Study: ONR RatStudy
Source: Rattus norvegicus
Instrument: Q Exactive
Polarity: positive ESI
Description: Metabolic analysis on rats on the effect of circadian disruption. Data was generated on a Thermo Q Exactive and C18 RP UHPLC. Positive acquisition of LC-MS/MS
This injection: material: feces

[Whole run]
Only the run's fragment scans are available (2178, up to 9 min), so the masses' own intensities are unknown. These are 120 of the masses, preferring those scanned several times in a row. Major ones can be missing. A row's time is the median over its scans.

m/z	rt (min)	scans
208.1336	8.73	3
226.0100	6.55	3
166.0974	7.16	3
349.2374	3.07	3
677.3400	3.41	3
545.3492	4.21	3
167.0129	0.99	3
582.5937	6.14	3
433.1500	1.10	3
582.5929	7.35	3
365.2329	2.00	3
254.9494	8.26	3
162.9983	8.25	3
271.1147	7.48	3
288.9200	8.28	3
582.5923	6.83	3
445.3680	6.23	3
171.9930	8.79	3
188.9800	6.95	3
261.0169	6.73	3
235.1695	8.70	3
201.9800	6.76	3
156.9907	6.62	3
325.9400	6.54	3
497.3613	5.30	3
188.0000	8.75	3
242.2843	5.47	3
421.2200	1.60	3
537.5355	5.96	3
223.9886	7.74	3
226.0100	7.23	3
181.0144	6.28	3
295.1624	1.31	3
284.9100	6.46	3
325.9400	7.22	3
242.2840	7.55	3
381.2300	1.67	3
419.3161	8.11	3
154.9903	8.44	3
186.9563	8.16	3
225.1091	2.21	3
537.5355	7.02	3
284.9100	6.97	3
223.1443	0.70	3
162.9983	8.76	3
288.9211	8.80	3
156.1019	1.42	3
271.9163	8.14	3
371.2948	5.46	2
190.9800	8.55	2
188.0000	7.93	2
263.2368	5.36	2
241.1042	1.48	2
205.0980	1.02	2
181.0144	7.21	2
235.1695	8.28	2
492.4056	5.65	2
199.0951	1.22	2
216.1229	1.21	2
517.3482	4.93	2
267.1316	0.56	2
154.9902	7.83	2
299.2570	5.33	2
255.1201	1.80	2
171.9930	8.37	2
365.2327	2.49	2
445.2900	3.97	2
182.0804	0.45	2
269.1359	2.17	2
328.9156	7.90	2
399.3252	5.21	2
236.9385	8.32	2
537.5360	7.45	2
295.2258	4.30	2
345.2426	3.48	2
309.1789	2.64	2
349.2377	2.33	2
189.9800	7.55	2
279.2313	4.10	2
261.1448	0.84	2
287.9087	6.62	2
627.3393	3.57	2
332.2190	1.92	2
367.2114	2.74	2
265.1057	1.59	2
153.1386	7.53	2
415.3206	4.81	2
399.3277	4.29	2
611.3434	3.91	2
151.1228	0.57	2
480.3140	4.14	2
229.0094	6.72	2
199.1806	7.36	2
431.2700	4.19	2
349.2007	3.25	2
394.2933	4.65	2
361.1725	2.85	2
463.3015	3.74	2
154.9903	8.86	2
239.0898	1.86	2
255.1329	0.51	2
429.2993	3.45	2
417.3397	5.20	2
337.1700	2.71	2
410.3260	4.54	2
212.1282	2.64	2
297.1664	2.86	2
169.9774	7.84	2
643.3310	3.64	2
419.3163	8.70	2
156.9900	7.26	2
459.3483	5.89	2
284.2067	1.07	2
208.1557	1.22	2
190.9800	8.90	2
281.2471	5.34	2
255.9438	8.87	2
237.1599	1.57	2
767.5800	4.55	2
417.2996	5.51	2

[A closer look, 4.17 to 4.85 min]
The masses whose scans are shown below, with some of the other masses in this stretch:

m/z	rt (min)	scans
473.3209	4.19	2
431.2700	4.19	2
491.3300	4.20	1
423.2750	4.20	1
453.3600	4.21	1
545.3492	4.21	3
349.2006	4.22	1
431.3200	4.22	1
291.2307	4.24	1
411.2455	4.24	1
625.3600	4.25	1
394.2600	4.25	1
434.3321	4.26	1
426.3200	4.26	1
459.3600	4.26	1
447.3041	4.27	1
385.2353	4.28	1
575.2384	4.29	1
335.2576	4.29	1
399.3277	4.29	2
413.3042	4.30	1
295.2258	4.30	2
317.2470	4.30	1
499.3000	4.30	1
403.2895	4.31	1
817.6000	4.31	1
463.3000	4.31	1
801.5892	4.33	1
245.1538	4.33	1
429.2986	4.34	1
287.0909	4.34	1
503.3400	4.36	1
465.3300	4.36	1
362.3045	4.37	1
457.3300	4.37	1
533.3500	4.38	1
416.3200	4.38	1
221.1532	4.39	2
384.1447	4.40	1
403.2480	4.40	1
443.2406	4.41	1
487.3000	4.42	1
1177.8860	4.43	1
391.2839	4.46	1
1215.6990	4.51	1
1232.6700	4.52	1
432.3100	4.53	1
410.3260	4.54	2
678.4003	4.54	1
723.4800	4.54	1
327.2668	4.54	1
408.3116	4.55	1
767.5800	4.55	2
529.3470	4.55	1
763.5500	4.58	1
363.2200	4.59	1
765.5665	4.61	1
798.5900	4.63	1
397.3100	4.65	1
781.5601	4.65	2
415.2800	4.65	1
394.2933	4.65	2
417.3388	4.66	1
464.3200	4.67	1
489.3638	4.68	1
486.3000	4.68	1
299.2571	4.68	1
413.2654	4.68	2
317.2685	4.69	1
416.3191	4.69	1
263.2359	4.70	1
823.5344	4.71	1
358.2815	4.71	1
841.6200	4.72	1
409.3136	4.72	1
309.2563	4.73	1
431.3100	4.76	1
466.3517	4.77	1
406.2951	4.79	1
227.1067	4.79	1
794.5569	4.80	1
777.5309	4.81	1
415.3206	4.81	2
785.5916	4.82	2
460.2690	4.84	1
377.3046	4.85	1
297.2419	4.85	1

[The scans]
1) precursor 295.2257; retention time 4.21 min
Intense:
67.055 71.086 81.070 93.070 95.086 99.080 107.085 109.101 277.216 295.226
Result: Ion formula C18H31O3+; adduct and structure open. (p = 1.00).
Peaks:
  67.055: C5H7+
  71.086: C5H11+
  81.070: C6H9+
  93.070: C7H9+
  95.086: C7H11+
  99.080: C6H11O+
  107.085: C8H11+
  109.101: C8H13+
  277.216: C18H29O2+ (H2O lost)
  295.226: C18H31O3+ (precursor)

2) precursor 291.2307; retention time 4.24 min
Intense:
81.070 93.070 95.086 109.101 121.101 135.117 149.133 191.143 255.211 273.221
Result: Ion formula C19H31O2+; adduct and structure open. (p = 1.00).
Peaks:
  81.070: C6H9+
  93.070: C7H9+
  95.086: C7H11+
  109.101: C8H13+
  135.117: C10H15+
  149.133: C11H17+
  191.143: C13H19O+
  255.211: C19H27+ (2 H2O lost)
  273.221: C19H29O+ (H2O lost)

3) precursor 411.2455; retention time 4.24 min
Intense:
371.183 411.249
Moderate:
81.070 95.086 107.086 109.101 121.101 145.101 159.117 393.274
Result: Small ions: 159.117 C12H15+, 145.101 C11H13+, 109.101 C8H13+, 107.086 C8H11+, 95.086 C7H11+, 81.070 C6H9+.

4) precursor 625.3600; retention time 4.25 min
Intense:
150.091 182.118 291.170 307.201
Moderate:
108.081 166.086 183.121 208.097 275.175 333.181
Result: Ion formula probably C34H49N4O7+. (p = 0.69).
Peaks:
  108.081: C7H10N+
  150.091: C9H12NO+
  166.086: C9H12NO2+
  182.118: C10H16NO2+
  208.097: C11H14NO3+
  275.175: C16H23N2O2+
  291.170: C16H23N2O3+
  307.201: C17H27N2O3+
  333.181: C18H25N2O4+

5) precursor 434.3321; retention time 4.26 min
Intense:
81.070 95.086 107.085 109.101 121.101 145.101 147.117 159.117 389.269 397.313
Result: Ion formula probably C27H45O4+. The selected precursor is its M+1 isotope peak. (p = 0.65)

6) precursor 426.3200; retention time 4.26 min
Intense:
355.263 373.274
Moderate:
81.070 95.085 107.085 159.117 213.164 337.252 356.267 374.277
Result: Formula C24H40O5, ion [M+NH4]+. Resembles cholic acid (CC(CCC(=O)O)C1CCC2C3C(O)CC4CC(O)CCC4(C)C3CC(O)C12C) but not peak for peak; possibly an isomer.
Peaks:
  81.070: C6H9+
  95.085: C7H11+
  107.085: C8H11+
  159.117: C12H15+
  213.164: C16H21+
  337.252: C24H33O+
  355.263: C24H35O2+
  373.274: C24H37O3+ (2 H2O + NH3 lost)

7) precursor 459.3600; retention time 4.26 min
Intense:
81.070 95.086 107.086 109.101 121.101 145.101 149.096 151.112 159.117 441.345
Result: Ranked ion formulas (unconfirmed): C33H47O+ 0.21; C28H47N2O3+ 0.14. Small ions: 159.117 C12H15+, 145.101 C11H13+, 109.101 C8H13+, 107.086 C8H11+, 95.086 C7H11+, 81.070 C6H9+.

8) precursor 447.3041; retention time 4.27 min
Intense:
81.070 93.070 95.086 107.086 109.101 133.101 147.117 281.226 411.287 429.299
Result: Small ions: 147.117 C11H15+, 133.101 C10H13+, 109.101 C8H13+, 107.086 C8H11+, 95.086 C7H11+, 93.070 C7H9+, 81.070 C6H9+.

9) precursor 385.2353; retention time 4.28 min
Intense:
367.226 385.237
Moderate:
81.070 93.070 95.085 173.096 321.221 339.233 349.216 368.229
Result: Ion formula probably C22H34NaO4+. This ion alone may not settle the call. (p = 0.83).
Peaks:
  81.070: C6H9+
  93.070: C7H9+
  95.085: C7H11+
  173.096: C12H13O+
  321.221: C21H30NaO+ (CH2O2 + H2O lost)
  367.226: C22H32NaO3+ (H2O lost)
  385.237: C22H34NaO4+ (precursor)

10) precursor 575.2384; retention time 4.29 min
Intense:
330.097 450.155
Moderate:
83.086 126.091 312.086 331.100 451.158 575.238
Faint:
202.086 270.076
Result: Small ions: 83.086 C6H11+.

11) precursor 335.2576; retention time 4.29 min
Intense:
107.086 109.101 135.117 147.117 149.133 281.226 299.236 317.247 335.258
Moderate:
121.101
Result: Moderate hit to 11-Keto-pregnanediol, CC(O)C1CCC2C3CCC4CC(O)CCC4(C)C3C(=O)CC12C; C21H34O3 as [M+H]+. The formula is firmer than the structure.
Peaks:
  107.086: C8H11+
  109.101: C8H13+
  135.117: C10H15+
  147.117: C11H15+
  149.133: C11H17+
  281.226: C21H29+ (3 H2O lost)
  299.236: C21H31O+ (2 H2O lost)
  317.247: C21H33O2+ (H2O lost)
  335.258: C21H35O3+ (precursor)

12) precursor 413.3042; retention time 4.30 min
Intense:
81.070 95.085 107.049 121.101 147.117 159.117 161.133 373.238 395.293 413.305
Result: Ion formula C27H41O3+; adduct and structure open. (p = 0.99).
Peaks:
  81.070: C6H9+
  95.085: C7H11+
  107.049: C7H7O+
  147.117: C11H15+
  159.117: C12H15+
  161.133: C12H17+
  395.293: C27H39O2+ (H2O lost)
  413.305: C27H41O3+ (precursor)

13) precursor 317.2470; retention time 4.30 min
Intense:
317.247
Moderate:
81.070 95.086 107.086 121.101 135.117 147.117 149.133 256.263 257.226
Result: Comes out with scan 11, and together they fit one molecule, C21H34O3, as [M+H]+ there and [M+H-H2O]+ here. The ion is then C21H33O2+.
Peaks:
  81.070: C6H9+
  95.086: C7H11+
  107.086: C8H11+
  135.117: C10H15+
  147.117: C11H15+
  149.133: C11H17+
  257.226: C19H29+ (C2H4O2 lost)
  317.247: C21H33O2+ (precursor)

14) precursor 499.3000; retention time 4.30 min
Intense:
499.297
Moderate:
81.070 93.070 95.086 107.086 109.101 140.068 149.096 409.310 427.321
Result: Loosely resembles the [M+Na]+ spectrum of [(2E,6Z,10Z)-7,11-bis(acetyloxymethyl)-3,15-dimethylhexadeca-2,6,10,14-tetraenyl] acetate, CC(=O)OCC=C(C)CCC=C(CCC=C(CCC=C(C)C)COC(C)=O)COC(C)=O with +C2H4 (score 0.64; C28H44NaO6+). Small ions: 109.101 C8H13+, 107.086 C8H11+, 95.086 C7H11+, 93.070 C7H9+, 81.070 C6H9+.

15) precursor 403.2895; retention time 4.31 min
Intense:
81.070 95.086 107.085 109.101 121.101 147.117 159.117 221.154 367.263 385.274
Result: Small ions: 159.117 C12H15+, 147.117 C11H15+, 109.101 C8H13+, 107.085 C8H11+, 95.086 C7H11+, 81.070 C6H9+.

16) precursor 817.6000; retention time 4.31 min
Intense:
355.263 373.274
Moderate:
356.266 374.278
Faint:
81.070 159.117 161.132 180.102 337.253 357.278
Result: Small ions: 159.117 C12H15+, 81.070 C6H9+.

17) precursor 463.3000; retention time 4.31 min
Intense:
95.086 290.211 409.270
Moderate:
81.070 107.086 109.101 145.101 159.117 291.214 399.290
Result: Precursor loses 3 H2O to 409.270. Small ions: 159.117 C12H15+, 145.101 C11H13+, 109.101 C8H13+, 107.086 C8H11+, 95.086 C7H11+, 81.070 C6H9+.

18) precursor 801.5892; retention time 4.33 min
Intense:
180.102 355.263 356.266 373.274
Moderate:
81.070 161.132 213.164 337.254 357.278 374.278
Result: Small ions: 161.132 C12H17+, 81.070 C6H9+.

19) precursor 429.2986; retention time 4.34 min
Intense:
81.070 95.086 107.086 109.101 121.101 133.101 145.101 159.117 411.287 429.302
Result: Ion formula C27H41O4+; adduct and structure open. (p = 1.00).
Peaks:
  81.070: C6H9+
  95.086: C7H11+
  107.086: C8H11+
  109.101: C8H13+
  133.101: C10H13+
  145.101: C11H13+
  159.117: C12H15+
  411.287: C27H39O3+ (H2O lost)
  429.302: C27H41O4+ (precursor)

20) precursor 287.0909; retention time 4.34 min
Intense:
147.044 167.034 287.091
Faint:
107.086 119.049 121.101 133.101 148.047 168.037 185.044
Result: Sakuranetin, C16H14O5, [M+H]+, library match (level 2). SMILES COc1cc(O)c2c(c1)OC(c1ccc(O)cc1)CC2=O No standard was run, so an isomer is possible.
Peaks:
  119.049: C8H7O+
  147.044: C9H7O2+
  167.034: C8H7O4+
  287.091: C16H15O5+ (precursor)

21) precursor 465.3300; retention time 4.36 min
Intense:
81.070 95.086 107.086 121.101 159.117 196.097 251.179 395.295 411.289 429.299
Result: Small ions: 159.117 C12H15+, 107.086 C8H11+, 95.086 C7H11+, 81.070 C6H9+.

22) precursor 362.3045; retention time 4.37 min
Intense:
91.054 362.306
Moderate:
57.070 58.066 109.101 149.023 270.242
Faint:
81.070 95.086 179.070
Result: [M]+ of C23H40NO2; probably C[N+](C)(CCCCCCCCCCCCCC(=O)O)Cc1ccccc1 or a near isomer. (p = 0.74).
Peaks:
  57.070: C4H9+
  58.066: C3H8N+
  81.070: C6H9+
  91.054: C7H7+
  95.086: C7H11+
  109.101: C8H13+
  270.242: C16H32NO2+ (C7H8 lost)
  362.306: C23H40NO2+ (precursor)

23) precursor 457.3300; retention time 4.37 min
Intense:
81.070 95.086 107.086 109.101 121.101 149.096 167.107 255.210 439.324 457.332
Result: Small ions: 109.101 C8H13+, 107.086 C8H11+, 95.086 C7H11+, 81.070 C6H9+.

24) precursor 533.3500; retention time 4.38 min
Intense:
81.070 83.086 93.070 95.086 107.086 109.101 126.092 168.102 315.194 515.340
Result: Ranked ion formulas (unconfirmed): C30H50N2O4P+ 0.52. If right, neutral C30H49N2O4P, [M+H]+. If C30H50N2O4P+: peaks explained: 515.340 C30H48N2O3P+, 126.092 C7H12NO+, 109.101 C8H13+, 107.086 C8H11+, 95.086 C7H11+, 93.070 C7H9+, 83.086 C6H11+, 81.070 C6H9+. Precursor loses H2O to 515.340.

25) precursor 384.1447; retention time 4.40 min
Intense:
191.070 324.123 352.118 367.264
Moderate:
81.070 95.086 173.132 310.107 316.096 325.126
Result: Likely formula C21H21NO6 ([M+H]+, ion C21H22NO6+). (p = 0.81).
Peaks:
  81.070: C6H9+
  95.086: C7H11+
  173.132: C13H17+
  191.070: C11H11O3+
  310.107: C18H16NO4+ (C3H6O2 lost)
  316.096: C20H14NO3+
  324.123: C19H18NO4+ (C2H4O2 lost)
  352.118: C20H18NO5+ (CH4O lost)

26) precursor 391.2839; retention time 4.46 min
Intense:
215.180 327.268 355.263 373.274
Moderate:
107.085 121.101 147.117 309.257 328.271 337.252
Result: 12-Ketolithocholic acid, C24H38O4, [M+H]+, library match (level 2). SMILES OC1CCC2(C)C(CCC3C2CC(=O)C2(C)C(C(C)CCC(=O)O)CCC32)C1.
Peaks:
  107.085: C8H11+
  147.117: C11H15+
  215.180: C16H23+
  309.257: C23H33+
  327.268: C23H35O+ (CH2O2 + H2O lost)
  337.252: C24H33O+ (3 H2O lost)
  355.263: C24H35O2+ (2 H2O lost)
  373.274: C24H37O3+ (H2O lost)

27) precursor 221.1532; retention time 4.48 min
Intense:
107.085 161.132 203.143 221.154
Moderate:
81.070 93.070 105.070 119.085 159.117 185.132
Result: Ion formula C14H21O2+; adduct and structure open. (p = 1.00).
Peaks:
  81.070: C6H9+
  93.070: C7H9+
  105.070: C8H9+
  107.085: C8H11+
  119.085: C9H11+
  159.117: C12H15+ (C2H6O2 lost)
  161.132: C12H17+ (C2H4O2 lost)
  185.132: C14H17+ (2 H2O lost)
  203.143: C14H19O+ (H2O lost)
  221.154: C14H21O2+ (precursor)

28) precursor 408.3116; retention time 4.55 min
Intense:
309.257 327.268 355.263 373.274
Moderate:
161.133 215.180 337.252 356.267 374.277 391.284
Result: Tentatively 12-Ketolithocholic acid, CC(CCC(=O)O)C1CCC2C3CCC4CC(O)CCC4(C)C3CC(=O)C12C (C24H38O4, [M+NH4]+). (p = 0.57). Class: Steroids and steroid derivatives.
Peaks:
  161.133: C12H17+
  215.180: C16H23+
  309.257: C23H33+
  327.268: C23H35O+
  337.252: C24H33O+
  355.263: C24H35O2+ (2 H2O + NH3 lost)
  373.274: C24H37O3+ (H2O + NH3 lost)
  391.284: C24H39O4+ (NH3 lost)
Possible structures for C24H38O4 [M+NH4]+ (probability):
  12-Ketolithocholic acid, CC(CCC(=O)O)C1CCC2C3CCC4CC(O)CCC4(C)C3CC(=O)C12C (0.57)
  7beta-Hydroxy-12-oxo-5beta-cholan-24-oic Acid, CC(CCC(=O)O)C1CCC2C3C(O)CC4CCCCC4(C)C3CC(=O)C12C (0.07)
  3a,7k-chenodeoxy-cholic-acid, CC(CCC(=O)O)C1CCC2C3C(=O)CC4CC(O)CCC4(C)C3CCC12C (0.06)
  other (0.30)

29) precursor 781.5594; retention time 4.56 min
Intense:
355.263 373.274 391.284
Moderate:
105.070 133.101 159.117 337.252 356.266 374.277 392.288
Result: Ion formula C48H77O8+; adduct and structure open. (p = 0.98).
Peaks:
  105.070: C8H9+
  133.101: C10H13+
  159.117: C12H15+
  337.252: C24H33O+
  355.263: C24H35O2+
  373.274: C24H37O3+
  391.284: C24H39O4+

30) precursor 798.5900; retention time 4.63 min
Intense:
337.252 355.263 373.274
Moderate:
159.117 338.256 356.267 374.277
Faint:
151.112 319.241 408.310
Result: Tentatively 7alpha-hydroxy-3-oxo-5beta-cholan-24-oate, CC(CCC(=O)O)C1CCC2C3C(O)CC4CC(=O)CCC4(C)C3CCC12C or a related isomer (C24H38O4, [2M+NH4]+). (p = 0.61). Class: Steroids and steroid derivatives. This ion alone may not settle the call.
Peaks:
  151.112: C10H15O+
  159.117: C12H15+
  319.241: C24H31+
  337.252: C24H33O+
  355.263: C24H35O2+
  373.274: C24H37O3+
  408.310: C24H42NO4+

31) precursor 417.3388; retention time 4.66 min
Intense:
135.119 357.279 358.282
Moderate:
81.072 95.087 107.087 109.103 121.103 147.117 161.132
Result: Ion formula C27H45O3+; adduct and structure open. (p = 0.99).
Peaks:
  147.117: C11H15+
  161.132: C12H17+
  357.279: C24H37O2+ (C3H8O lost)
Possible structures for C27H46O4 [M+H-H2O]+ (probability):
  CC(C)OC1CC2CC(O)CCC2(C)C2CCC3(C)C(C(C)CCC(=O)O)CCC3C12 (0.07)
  CC(C)OC(=O)CCC(C)C1CCC2C3C(O)CC4CC(O)CCC4(C)C3CCC12C (0.05)
  CC(C)OC1CCC2(C)C(C1)CC(O)C1C2CCC2(C)C(C(C)CCC(=O)O)CCC12 (0.05)
  other (0.83)

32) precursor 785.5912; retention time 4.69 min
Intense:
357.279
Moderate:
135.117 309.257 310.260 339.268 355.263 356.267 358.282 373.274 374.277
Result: Ion formula probably C48H81O8+. (p = 0.58).
Peaks:
  135.117: C10H15+
  309.257: C23H33+
  339.268: C24H35O+
  355.263: C24H35O2+
  357.279: C24H37O2+
  373.274: C24H37O3+

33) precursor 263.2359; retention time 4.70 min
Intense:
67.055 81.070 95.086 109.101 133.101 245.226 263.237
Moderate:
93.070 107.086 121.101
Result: Ion formula C18H31O+; adduct and structure open. (p = 1.00).
Peaks:
  67.055: C5H7+
  81.070: C6H9+
  93.070: C7H9+
  95.086: C7H11+
  107.086: C8H11+
  109.101: C8H13+
  133.101: C10H13+
  245.226: C18H29+ (H2O lost)
  263.237: C18H31O+ (precursor)

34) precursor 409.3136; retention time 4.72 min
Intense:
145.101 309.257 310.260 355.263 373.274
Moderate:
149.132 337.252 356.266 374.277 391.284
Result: Tentatively 7alpha-hydroxy-3-oxo-5beta-cholan-24-oate, CC(CCC(=O)O)C1CCC2C3C(O)CC4CC(=O)CCC4(C)C3CCC12C or a related isomer (C24H38O4, [M+NH4]+). The selected precursor is its M+1 isotope peak. (p = 0.60)

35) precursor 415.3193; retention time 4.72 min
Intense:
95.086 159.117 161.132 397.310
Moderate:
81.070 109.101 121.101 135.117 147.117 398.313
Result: Ion formula C27H43O3+; adduct and structure open. (p = 1.00).
Peaks:
  81.070: C6H9+
  95.086: C7H11+
  109.101: C8H13+
  135.117: C10H15+
  147.117: C11H15+
  159.117: C12H15+
  161.132: C12H17+
  397.310: C27H41O2+ (H2O lost)

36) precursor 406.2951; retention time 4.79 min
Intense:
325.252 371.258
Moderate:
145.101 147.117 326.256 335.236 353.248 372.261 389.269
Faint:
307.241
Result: Likely formula C24H36O4 ([M+NH4]+, ion C24H40NO4+). (p = 0.98). Class: Steroids and steroid derivatives.
Peaks:
  145.101: C11H13+
  147.117: C11H15+
  307.241: C23H31+
  325.252: C23H33O+
  335.236: C24H31O+
  353.248: C24H33O2+ (2 H2O + NH3 lost)
  371.258: C24H35O3+ (H2O + NH3 lost)
  389.269: C24H37O4+ (NH3 lost)
Possible structures for C24H36O4 [M+NH4]+ (probability):
  3,12-Diketocholanic acid, CC(CCC(=O)O)C1CCC2C3CCC4CC(=O)CCC4(C)C3CC(=O)C12C (0.45)
  3,7-Diketocholanic acid, CC(CCC(=O)O)C1CCC2C3C(=O)CC4CC(=O)CCC4(C)C3CCC12C (0.07)
  other (0.48)

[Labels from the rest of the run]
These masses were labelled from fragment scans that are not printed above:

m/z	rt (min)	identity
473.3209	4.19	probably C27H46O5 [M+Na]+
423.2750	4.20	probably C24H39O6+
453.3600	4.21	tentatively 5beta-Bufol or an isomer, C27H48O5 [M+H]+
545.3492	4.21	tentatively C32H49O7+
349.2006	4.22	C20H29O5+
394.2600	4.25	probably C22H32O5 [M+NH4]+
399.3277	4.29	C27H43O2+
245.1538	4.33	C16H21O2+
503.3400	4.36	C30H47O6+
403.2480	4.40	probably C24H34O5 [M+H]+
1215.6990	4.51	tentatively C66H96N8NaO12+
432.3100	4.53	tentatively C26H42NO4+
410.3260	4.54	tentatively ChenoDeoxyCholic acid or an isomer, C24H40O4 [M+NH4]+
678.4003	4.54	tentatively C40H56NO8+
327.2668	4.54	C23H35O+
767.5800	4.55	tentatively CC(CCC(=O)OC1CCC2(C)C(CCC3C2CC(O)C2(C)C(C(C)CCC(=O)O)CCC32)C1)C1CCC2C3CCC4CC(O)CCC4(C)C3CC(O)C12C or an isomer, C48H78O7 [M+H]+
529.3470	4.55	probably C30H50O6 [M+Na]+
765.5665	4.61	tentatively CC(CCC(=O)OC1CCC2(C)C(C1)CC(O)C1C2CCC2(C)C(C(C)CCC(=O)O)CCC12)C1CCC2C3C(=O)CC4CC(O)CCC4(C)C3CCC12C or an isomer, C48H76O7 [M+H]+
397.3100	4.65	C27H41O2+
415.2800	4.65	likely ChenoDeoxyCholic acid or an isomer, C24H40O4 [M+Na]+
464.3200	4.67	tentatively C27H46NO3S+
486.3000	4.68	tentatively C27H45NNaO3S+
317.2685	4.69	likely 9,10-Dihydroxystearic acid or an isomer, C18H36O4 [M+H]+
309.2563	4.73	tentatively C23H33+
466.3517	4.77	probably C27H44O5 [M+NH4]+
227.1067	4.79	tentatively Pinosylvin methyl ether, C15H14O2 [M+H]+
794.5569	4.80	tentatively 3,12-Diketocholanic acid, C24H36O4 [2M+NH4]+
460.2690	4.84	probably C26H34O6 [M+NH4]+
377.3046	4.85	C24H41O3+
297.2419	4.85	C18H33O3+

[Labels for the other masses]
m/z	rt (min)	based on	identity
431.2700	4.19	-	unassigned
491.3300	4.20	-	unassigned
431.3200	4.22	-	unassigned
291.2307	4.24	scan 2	C19H31O2+
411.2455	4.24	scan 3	unassigned
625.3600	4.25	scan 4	tentatively C34H49N4O7+
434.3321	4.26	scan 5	perhaps an isotope peak of C27H45O4+
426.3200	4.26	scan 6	tentatively cholic acid or an isomer, C24H40O5 [M+NH4]+
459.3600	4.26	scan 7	unassigned
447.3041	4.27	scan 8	unassigned
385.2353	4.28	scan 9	tentatively C22H34NaO4+
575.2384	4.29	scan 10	unassigned
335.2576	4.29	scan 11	tentatively 11-Keto-pregnanediol or an isomer, C21H34O3 [M+H]+
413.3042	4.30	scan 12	C27H41O3+
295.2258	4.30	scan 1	C18H31O3+
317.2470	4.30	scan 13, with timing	probably [M+H-H2O]+ of the molecule that gives 335.2576 (tentatively 11-Keto-pregnanediol or an isomer)
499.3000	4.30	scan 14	unassigned
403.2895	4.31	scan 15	unassigned
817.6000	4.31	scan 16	unassigned
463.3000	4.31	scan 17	unassigned
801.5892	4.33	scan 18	unassigned
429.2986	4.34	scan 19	C27H41O4+
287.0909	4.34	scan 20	putatively Sakuranetin, C16H14O5 [M+H]+
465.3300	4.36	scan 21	unassigned
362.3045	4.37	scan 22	likely C[N+](C)(CCCCCCCCCCCCCC(=O)O)Cc1ccccc1 or an isomer, C23H40NO2 [M]+
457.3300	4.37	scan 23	unassigned
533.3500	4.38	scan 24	unassigned
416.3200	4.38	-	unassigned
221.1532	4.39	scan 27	C14H21O2+
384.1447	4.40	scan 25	probably C21H21NO6 [M+H]+
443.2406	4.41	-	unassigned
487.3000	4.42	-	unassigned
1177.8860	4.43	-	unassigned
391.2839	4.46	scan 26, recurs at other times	putatively 12-Ketolithocholic acid, C24H38O4 [M+H]+ (perhaps background, or a peak's tail)
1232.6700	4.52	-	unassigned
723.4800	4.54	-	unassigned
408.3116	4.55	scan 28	tentatively 12-Ketolithocholic acid, C24H38O4 [M+NH4]+
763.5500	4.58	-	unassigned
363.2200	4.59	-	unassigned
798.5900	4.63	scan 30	tentatively 7alpha-hydroxy-3-oxo-5beta-cholan-24-oate or an isomer, C24H38O4 [2M+NH4]+
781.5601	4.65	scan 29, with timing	probably [2M+H]+ of the molecule that gives 798.5900 (tentatively 7alpha-hydroxy-3-oxo-5beta-cholan-24-oate or an isomer)
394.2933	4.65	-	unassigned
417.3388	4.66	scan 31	C27H45O3+
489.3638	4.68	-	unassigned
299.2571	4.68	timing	probably [M+H-H2O]+ of the molecule that gives 317.2685 (likely 9,10-Dihydroxystearic acid or an isomer)
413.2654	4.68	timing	probably [M+Na]+ of the molecule that gives 798.5900 (tentatively 7alpha-hydroxy-3-oxo-5beta-cholan-24-oate or an isomer)
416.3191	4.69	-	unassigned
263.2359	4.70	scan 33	C18H31O+
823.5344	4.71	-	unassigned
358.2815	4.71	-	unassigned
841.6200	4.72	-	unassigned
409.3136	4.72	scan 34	perhaps an isotope peak of C24H42NO4+
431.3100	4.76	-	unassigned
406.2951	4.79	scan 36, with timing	probably [M+NH4]+ of the molecule that gives 794.5569 (tentatively 3,12-Diketocholanic acid)
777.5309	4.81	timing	probably [2M+H]+ of the molecule that gives 794.5569 (tentatively 3,12-Diketocholanic acid)
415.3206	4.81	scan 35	C27H43O3+
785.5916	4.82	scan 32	tentatively C48H81O8+

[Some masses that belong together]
- At 4.29 min, 2 masses probably come from one molecule, tentatively 11-Keto-pregnanediol or an isomer (C21H34O3): 335.2576 [M+H]+ and 317.2470 [M+H-H2O]+.
- At 4.63 min, 3 masses probably come from one molecule, tentatively 7alpha-hydroxy-3-oxo-5beta-cholan-24-oate or an isomer (C24H38O4): 798.5900 [2M+NH4]+, 413.2654 [M+Na]+ and 781.5601 [2M+H]+.
- At 4.69 min, 2 masses probably come from one molecule, likely 9,10-Dihydroxystearic acid or an isomer (C18H36O4): 317.2685 [M+H]+ and 299.2571 [M+H-H2O]+.
- At 4.80 min, 3 masses probably come from one molecule, tentatively 3,12-Diketocholanic acid (C24H36O4): 794.5569 [2M+NH4]+, 406.2951 [M+NH4]+ and 777.5309 [2M+H]+.